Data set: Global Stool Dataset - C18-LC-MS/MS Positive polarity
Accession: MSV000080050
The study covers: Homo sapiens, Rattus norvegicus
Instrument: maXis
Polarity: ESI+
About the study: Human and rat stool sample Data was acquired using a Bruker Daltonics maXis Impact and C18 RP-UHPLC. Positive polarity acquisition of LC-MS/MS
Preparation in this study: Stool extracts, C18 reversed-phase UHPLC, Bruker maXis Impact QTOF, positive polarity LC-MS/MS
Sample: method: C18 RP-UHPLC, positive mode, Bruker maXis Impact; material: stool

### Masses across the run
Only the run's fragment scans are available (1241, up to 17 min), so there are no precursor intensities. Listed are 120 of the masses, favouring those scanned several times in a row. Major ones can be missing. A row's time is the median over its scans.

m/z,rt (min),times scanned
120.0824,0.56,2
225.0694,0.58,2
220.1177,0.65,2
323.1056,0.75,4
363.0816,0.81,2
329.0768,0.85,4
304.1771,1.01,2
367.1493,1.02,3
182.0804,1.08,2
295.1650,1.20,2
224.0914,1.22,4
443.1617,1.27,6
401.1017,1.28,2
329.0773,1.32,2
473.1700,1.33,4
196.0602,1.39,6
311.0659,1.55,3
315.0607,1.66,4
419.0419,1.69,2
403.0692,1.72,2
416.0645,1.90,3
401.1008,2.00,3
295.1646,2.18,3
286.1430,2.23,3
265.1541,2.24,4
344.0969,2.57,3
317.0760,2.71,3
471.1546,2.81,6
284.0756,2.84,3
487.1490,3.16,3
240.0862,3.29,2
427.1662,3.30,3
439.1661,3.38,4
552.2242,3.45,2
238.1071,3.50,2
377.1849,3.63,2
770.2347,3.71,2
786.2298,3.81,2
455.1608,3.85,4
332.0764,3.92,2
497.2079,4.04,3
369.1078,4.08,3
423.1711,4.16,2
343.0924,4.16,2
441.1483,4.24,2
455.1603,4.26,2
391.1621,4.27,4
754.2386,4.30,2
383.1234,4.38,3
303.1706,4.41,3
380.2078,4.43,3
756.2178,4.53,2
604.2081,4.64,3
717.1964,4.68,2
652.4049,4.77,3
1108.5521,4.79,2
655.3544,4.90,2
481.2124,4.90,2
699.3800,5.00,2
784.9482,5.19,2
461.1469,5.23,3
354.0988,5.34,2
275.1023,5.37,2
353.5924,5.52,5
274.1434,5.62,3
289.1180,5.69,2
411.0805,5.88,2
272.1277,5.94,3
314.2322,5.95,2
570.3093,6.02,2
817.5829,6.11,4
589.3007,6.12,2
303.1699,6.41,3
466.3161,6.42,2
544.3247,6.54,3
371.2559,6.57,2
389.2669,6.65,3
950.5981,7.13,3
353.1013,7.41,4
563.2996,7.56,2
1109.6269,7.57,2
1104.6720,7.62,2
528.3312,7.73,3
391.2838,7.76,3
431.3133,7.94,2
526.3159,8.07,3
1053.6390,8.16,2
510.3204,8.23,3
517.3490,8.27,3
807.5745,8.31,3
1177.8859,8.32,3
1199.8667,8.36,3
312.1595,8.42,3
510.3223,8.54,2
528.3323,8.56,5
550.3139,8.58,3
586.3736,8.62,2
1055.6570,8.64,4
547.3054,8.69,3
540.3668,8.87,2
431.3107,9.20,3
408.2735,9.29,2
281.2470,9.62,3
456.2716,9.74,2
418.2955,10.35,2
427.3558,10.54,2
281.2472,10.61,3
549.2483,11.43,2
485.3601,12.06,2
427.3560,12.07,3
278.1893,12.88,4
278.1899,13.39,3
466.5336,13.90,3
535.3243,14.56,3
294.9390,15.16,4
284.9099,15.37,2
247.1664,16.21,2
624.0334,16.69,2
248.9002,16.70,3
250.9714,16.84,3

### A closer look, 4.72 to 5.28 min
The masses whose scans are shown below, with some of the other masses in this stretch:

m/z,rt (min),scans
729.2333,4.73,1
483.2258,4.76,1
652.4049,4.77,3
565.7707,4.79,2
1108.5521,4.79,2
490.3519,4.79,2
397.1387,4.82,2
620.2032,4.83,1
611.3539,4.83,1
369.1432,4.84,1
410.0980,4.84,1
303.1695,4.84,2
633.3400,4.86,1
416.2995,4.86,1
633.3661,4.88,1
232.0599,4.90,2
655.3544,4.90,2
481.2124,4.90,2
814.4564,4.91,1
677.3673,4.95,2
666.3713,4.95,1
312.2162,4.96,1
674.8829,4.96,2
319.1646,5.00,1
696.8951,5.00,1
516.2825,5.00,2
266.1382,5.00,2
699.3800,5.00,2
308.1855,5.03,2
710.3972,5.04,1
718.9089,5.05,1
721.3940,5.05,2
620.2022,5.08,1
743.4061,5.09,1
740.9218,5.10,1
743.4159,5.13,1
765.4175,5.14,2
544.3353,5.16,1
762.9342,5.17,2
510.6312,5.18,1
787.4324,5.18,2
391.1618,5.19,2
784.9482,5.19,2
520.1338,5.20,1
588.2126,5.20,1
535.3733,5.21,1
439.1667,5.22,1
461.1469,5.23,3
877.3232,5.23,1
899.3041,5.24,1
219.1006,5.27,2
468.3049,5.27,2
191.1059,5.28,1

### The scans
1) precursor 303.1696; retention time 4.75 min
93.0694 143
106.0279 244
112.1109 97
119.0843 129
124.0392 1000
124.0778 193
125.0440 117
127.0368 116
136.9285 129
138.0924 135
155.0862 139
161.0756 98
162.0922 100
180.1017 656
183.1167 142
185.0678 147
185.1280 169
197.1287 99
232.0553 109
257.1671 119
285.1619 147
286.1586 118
Ion C17H23N2O3+, likely [M+H]+ of C17H22N2O3; structure open.
Peak formulas, by exact mass:
- 93.0694 C7H9+
- 106.0279 C6H4NO+
- 112.1109 C7H14N+
- 119.0843 C9H11+
- 124.0392 C6H6NO2+
- 180.1017 C10H14NO2+
- 183.1167 C14H15+
- 185.1280 C9H17N2O2+
- 197.1287 C10H17N2O2+

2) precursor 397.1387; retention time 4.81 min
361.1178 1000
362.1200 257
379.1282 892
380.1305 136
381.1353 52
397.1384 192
Ion C21H21N2O6+, likely [M+H]+ of C21H20N2O6; structure open.
Peak formulas, by exact mass:
- 361.1178 C21H17N2O4+
- 379.1282 C21H19N2O5+
- 397.1384 precursor

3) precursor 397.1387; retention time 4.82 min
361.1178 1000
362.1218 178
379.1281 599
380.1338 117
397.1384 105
Ion C21H21N2O6+, likely [M+H]+ of C21H20N2O6; structure open.
Peak formulas, by exact mass:
- 361.1178 C21H17N2O4+
- 379.1281 C21H19N2O5+
- 397.1384 precursor

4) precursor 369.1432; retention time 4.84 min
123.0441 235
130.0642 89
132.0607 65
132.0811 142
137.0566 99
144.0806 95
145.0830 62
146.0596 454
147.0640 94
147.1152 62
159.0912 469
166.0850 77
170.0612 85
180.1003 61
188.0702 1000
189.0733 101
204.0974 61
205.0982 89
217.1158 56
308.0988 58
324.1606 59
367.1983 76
Ion C20H21N2O5+, likely [M+H]+ of C20H20N2O5; structure open.
Peak formulas, by exact mass:
- 123.0441 C7H7O2+
- 130.0642 C9H8N+
- 132.0811 C9H10N+
- 144.0806 C10H10N+
- 146.0596 C9H8NO+
- 159.0912 C10H11N2+
- 166.0850 C9H12NO2+
- 188.0702 C11H10NO2+
Ranked candidates for C20H20N2O5 [M+H]+:
- O=C(CCc1ccc(O)c(O)c1)NC(Cc1c[nH]c2ccccc12)C(=O)O (in silico): 0.20
- something else: 0.80

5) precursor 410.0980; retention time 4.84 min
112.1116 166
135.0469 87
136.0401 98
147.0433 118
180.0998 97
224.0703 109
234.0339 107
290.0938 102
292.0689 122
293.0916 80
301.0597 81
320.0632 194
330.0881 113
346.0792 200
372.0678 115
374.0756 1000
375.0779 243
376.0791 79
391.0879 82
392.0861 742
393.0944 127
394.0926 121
Best ion formula, uncertain: C20H16N3O7+.
Peak formulas, by exact mass:
- 147.0433 C9H7O2+
- 224.0703 C14H10NO2+
- 290.0938 C19H14O3+•
- 292.0689 C13H12N2O6+•
- 293.0916 C17H13N2O3+
- 320.0632 C14H12N2O7+•
- 330.0881 C19H12N3O3+
- 346.0792 C16H14N2O7+•
- 374.0756 C20H12N3O5+
- 392.0861 C20H14N3O6+
- 393.0944 C20H15N3O6+•

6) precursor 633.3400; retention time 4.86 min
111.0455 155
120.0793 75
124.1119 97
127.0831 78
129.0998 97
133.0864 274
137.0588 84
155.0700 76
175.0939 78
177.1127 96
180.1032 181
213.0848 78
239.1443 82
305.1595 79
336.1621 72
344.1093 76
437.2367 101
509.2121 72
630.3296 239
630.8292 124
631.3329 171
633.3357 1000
Low-mass fragments fit 155.0700 C8H11O3+, 133.0864 C6H13O3+, 124.1119 C8H14N+. Possible markers: 133.0864 (polyethylene glycol unit). Formula: undetermined. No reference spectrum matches.

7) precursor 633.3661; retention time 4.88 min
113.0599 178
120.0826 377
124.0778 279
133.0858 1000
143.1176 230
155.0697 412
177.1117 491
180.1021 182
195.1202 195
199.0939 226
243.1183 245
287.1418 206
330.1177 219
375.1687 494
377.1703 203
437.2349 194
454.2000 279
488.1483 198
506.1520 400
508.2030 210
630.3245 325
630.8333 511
Low-mass fragments fit 133.0858 C6H13O3+, 113.0599 C6H9O2+. Possible markers: 133.0858 (polyethylene glycol unit). Formula: undetermined. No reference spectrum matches.

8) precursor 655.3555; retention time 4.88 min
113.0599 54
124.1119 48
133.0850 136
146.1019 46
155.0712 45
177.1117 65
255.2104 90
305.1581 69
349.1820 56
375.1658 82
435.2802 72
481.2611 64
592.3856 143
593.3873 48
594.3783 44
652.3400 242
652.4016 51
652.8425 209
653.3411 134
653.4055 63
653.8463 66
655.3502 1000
Low-mass fragments fit 124.1119 C8H14N+, 113.0599 C6H9O2+. Formula: undetermined. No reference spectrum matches.

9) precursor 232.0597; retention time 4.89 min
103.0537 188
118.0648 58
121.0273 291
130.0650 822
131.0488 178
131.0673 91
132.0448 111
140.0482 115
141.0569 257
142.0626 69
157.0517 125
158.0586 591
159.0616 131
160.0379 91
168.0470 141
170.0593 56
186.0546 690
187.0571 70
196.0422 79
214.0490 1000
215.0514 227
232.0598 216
Ion C12H10NO4+, likely [M+H]+ of C12H9NO4; structure open.
Peak formulas, by exact mass:
- 103.0537 C8H7+
- 118.0648 C8H8N+
- 121.0273 C7H5O2+
- 130.0650 C9H8N+
- 131.0488 C9H7O+
- 132.0448 C8H6NO+
- 140.0482 C10H6N+
- 141.0569 C10H7N+•
- 157.0517 C10H7NO+•
- 170.0593 C11H8NO+
- 186.0546 C11H8NO2+
- 214.0490 C12H8NO3+
- 232.0598 precursor

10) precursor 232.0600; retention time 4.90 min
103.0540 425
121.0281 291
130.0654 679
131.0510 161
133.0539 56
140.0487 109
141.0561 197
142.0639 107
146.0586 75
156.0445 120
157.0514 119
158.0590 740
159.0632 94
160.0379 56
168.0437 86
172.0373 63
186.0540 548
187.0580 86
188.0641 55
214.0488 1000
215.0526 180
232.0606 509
Ion C12H10NO4+, likely [M+H]+ of C12H9NO4; structure open.
Peak formulas, by exact mass:
- 103.0540 C8H7+
- 121.0281 C7H5O2+
- 130.0654 C9H8N+
- 140.0487 C10H6N+
- 141.0561 C10H7N+•
- 142.0639 C10H8N+
- 156.0445 C10H6NO+
- 157.0514 C10H7NO+•
- 158.0590 C10H8NO+
- 168.0437 C11H6NO+
- 186.0540 C11H8NO2+
- 214.0488 C12H8NO3+
- 232.0606 precursor

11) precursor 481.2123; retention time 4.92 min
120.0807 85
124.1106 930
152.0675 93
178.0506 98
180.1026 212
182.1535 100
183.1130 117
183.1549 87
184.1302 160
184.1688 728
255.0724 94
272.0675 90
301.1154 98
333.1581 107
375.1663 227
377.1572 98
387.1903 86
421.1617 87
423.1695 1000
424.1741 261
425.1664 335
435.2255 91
Low-mass fragments fit 120.0807 C8H10N+. Formula: undetermined. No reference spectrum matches.

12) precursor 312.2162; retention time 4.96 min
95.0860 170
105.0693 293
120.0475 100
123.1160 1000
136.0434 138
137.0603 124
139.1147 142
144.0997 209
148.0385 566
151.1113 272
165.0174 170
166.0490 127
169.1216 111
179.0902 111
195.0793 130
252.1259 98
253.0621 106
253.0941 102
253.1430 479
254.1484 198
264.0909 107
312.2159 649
Composition C17H30NO4+; not identified further.
Peak formulas, by exact mass:
- 95.0860 C7H11+
- 105.0693 C8H9+
- 123.1160 C9H15+
- 137.0603 C8H9O2+
- 148.0385 C8H6NO2+
- 151.1113 C10H15O+
- 166.0490 C8H8NO3+
- 169.1216 C10H17O2+
- 253.1430 C14H21O4+
- 312.2159 precursor

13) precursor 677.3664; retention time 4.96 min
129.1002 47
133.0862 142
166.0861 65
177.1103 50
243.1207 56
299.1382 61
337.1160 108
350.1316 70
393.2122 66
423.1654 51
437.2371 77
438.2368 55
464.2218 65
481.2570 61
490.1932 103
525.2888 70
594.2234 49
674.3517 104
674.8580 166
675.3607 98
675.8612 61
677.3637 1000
Low-mass fragments fit 133.0862 C6H13O3+. Possible markers: 133.0862 (polyethylene glycol unit). Formula: undetermined. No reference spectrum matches.

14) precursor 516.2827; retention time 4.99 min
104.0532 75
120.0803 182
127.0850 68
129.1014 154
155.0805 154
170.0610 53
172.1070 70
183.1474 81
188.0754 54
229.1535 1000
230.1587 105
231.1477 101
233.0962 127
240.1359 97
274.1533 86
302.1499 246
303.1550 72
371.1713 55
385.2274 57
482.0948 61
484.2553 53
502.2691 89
Low-mass fragments fit 172.1070 C7H14N3O2+, 120.0803 C8H10N+. Possible markers: 120.0803 (phenylalanine immonium). Formula: undetermined. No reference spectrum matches.

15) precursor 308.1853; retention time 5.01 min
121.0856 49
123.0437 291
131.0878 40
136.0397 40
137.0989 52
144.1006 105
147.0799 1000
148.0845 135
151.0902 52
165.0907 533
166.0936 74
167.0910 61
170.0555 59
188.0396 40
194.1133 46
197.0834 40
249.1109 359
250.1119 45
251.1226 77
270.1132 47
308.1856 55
Ion C17H26NO4+, likely [M+H]+ of C17H25NO4; structure open. This scan alone may not settle the call.
Peak formulas, by exact mass:
- 121.0856 C5H13O3+
- 123.0437 C7H7O2+
- 136.0397 C7H6NO2+
- 144.1006 C7H14NO2+
- 147.0799 C10H11O+
- 165.0907 C10H13O2+
- 249.1109 C14H17O4+
- 308.1856 precursor

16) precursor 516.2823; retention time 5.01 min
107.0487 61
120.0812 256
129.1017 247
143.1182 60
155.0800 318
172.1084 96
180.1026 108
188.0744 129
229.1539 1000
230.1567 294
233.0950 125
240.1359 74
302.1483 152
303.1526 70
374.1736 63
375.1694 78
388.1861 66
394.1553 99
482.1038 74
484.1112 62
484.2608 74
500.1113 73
Low-mass fragments fit 143.1182 C7H15N2O+, 120.0812 C8H10N+. Possible markers: 120.0812 (phenylalanine immonium). Formula: undetermined. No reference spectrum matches.

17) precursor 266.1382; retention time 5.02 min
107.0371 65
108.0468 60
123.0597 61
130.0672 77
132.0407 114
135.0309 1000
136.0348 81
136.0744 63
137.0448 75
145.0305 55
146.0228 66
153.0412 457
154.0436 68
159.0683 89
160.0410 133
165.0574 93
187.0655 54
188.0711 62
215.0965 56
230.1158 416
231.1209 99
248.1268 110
Composition C14H20NO4+; not identified further.
Peak formulas, by exact mass:
- 135.0309 C7H5NO2+•
- 136.0744 C8H10NO+
- 153.0412 C7H7NO3+•
- 188.0711 C11H10NO2+
- 230.1158 C14H16NO2+
- 248.1268 C14H18NO3+

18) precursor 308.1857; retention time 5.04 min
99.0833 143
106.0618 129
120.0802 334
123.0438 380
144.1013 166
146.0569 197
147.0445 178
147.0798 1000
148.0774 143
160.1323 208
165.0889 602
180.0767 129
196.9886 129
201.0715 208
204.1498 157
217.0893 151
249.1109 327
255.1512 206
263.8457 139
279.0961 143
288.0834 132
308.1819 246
Best ion formula, uncertain: C17H26NO4+.

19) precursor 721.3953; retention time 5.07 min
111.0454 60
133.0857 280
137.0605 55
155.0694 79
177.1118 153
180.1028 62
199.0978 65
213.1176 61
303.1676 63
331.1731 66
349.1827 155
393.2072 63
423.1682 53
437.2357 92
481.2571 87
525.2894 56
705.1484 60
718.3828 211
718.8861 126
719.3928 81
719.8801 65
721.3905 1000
Best ion formula, uncertain: C43H53N4O6+.
Peak formulas, by exact mass:
- 155.0694 C8H11O3+
- 199.0978 C11H11N4+
- 213.1176 C5H17N4O5+
- 331.1731 C14H25N3O6+•
- 349.1827 C26H23N+•
- 423.1682 C27H23N2O3+
- 437.2357 C30H31NO2+•
- 525.2894 C37H37N2O+
- 721.3905 precursor

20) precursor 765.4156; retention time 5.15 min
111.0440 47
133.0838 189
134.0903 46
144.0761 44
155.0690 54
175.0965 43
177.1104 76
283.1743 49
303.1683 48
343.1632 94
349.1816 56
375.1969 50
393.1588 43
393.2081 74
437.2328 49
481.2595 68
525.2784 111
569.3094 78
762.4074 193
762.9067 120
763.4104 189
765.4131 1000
Low-mass fragments fit 144.0761 C5H10N3O2+, 111.0440 C6H7O2+. Formula: undetermined. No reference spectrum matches.

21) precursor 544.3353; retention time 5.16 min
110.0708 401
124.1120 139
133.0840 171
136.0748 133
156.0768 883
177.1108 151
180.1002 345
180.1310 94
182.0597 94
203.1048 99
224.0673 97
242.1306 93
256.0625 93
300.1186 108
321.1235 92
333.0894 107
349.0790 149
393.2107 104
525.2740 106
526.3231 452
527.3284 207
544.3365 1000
Best ion formula, uncertain: C30H46N3O6+. This scan alone may not settle the call.
Peak formulas, by exact mass:
- 110.0708 C5H8N3+
- 124.1120 C8H14N+
- 136.0748 C8H10NO+
- 156.0768 C6H10N3O2+
- 182.0597 C12H8NO+
- 203.1048 C11H13N3O+•
- 242.1306 C16H18O2+•
- 300.1186 C12H18N3O6+
- 544.3365 precursor

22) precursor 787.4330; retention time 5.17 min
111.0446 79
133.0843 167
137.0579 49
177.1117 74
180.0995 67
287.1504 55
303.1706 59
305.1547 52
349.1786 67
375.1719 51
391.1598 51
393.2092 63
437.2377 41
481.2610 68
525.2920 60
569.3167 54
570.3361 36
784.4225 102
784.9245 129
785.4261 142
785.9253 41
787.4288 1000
Low-mass fragments fit 111.0446 C6H7O2+. Formula: undetermined. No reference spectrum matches.

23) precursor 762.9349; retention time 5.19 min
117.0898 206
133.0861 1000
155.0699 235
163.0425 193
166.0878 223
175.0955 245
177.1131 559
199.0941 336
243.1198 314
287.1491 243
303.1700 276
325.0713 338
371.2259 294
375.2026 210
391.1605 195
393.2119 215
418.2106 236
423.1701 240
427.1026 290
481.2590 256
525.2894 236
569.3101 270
Low-mass fragments fit 133.0861 C6H13O3+. Possible markers: 133.0861 (polyethylene glycol unit). Formula: undetermined. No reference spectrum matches.

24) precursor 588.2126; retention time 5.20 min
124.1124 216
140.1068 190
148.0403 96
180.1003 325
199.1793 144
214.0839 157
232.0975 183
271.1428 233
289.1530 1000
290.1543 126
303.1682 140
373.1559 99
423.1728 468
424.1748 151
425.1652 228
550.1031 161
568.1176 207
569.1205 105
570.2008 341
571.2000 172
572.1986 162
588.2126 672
Formula only (level 4): C33H26FN7O3, [M+H]+.
Peak formulas, by exact mass:
- 124.1124 C8H14N+
- 140.1068 C8H14NO+
- 148.0403 C5H7FNO3+
- 271.1428 C16H19N2O2+
- 570.2008 C33H25FN7O2+
- 572.1986 C33H25FN6O3+•
- 588.2126 precursor

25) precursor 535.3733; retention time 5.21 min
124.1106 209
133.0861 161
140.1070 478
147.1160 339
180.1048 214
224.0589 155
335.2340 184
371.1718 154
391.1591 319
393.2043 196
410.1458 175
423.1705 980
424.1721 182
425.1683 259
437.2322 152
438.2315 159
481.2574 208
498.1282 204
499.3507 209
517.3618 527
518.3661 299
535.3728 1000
Best ion formula, uncertain: C30H51N2O6+.

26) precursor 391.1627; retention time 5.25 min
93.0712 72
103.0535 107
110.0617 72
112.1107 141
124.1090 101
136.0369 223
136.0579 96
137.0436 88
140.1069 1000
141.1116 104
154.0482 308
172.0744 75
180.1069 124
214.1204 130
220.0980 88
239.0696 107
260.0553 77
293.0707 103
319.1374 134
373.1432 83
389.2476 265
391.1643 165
Best ion formula, uncertain: C21H24N2NaO4+.
Peak formulas, by exact mass:
- 103.0535 C8H7+
- 124.1090 C6H15NNa+
- 136.0369 C5H7NNaO2+
- 140.1069 C8H14NO+
- 172.0744 C11H10NO+
- 214.1204 C12H17NNaO+
- 239.0696 C15H11O3+
- 391.1643 precursor

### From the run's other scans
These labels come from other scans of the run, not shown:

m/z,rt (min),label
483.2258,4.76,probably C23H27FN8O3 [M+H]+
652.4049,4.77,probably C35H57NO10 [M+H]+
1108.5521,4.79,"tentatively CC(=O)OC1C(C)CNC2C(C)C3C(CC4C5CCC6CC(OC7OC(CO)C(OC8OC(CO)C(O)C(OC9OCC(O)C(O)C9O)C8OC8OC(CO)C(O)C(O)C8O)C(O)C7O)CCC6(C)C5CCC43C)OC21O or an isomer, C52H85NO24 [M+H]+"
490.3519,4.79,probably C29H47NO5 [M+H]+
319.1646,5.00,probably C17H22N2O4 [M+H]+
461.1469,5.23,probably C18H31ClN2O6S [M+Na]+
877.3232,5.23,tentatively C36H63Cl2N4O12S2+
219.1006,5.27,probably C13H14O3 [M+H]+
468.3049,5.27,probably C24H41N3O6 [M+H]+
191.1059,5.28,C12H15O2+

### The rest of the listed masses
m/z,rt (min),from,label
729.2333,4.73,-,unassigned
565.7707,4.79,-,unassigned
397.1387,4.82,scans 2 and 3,probably C21H20N2O6 [M+H]+
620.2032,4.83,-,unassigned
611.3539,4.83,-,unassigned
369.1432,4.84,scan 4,probably C20H20N2O5 [M+H]+
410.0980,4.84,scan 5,tentatively C20H16N3O7+
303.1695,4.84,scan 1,probably C17H22N2O3 [M+H]+
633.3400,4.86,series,"probably a PEG-type polymer or detergent, in a series 44.026 Da apart in neutral mass"
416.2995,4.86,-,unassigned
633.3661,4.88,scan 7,unassigned
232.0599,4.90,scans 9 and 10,probably C12H9NO4 [M+H]+
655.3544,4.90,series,"probably a PEG-type polymer or detergent, in a series 44.026 Da apart in neutral mass"
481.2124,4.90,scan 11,unassigned
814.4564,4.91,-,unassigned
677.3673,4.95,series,"probably a PEG-type polymer or detergent, in a series 44.026 Da apart in neutral mass"
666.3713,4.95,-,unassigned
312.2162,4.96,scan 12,C17H30NO4+
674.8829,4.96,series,"probably a PEG-type polymer or detergent, in a series 44.026 Da apart in neutral mass"
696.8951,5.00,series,"probably a PEG-type polymer or detergent, in a series 44.026 Da apart in neutral mass"
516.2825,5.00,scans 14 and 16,unassigned
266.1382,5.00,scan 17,C14H20NO4+
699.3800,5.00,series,"probably a PEG-type polymer or detergent, in a series 44.026 Da apart in neutral mass"
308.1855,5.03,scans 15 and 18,probably C17H25NO4 [M+H]+
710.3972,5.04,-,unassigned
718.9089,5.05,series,"probably a PEG-type polymer or detergent, in a series 44.026 Da apart in neutral mass"
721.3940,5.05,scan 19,tentatively C43H53N4O6+
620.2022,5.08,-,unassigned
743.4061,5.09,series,"probably a PEG-type polymer or detergent, in a series 44.026 Da apart in neutral mass"
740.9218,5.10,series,"probably a PEG-type polymer or detergent, in a series 44.026 Da apart in neutral mass"
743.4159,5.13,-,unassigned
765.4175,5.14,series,"probably a PEG-type polymer or detergent, in a series 44.026 Da apart in neutral mass"
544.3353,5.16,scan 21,tentatively C30H46N3O6+
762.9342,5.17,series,"probably a PEG-type polymer or detergent, in a series 44.026 Da apart in neutral mass"
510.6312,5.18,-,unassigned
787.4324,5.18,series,"probably a PEG-type polymer or detergent, in a series 44.026 Da apart in neutral mass"
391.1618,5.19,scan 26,tentatively C21H24N2NaO4+
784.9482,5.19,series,"probably a PEG-type polymer or detergent, in a series 44.026 Da apart in neutral mass"
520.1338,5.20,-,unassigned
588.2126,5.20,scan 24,probably C33H26FN7O3 [M+H]+
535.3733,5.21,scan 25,tentatively C30H51N2O6+
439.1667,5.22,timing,probably [M+H]+ of the molecule that gives 461.1469 (C18H31ClN2O6S)
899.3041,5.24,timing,probably [2M+Na]+ of the molecule that gives 461.1469 (C18H31ClN2O6S)

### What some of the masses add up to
- At 5.23 min, 3 masses probably come from one molecule, C18H31ClN2O6S: 461.1469 [M+Na]+, 439.1667 [M+H]+ and 899.3041 [2M+Na]+.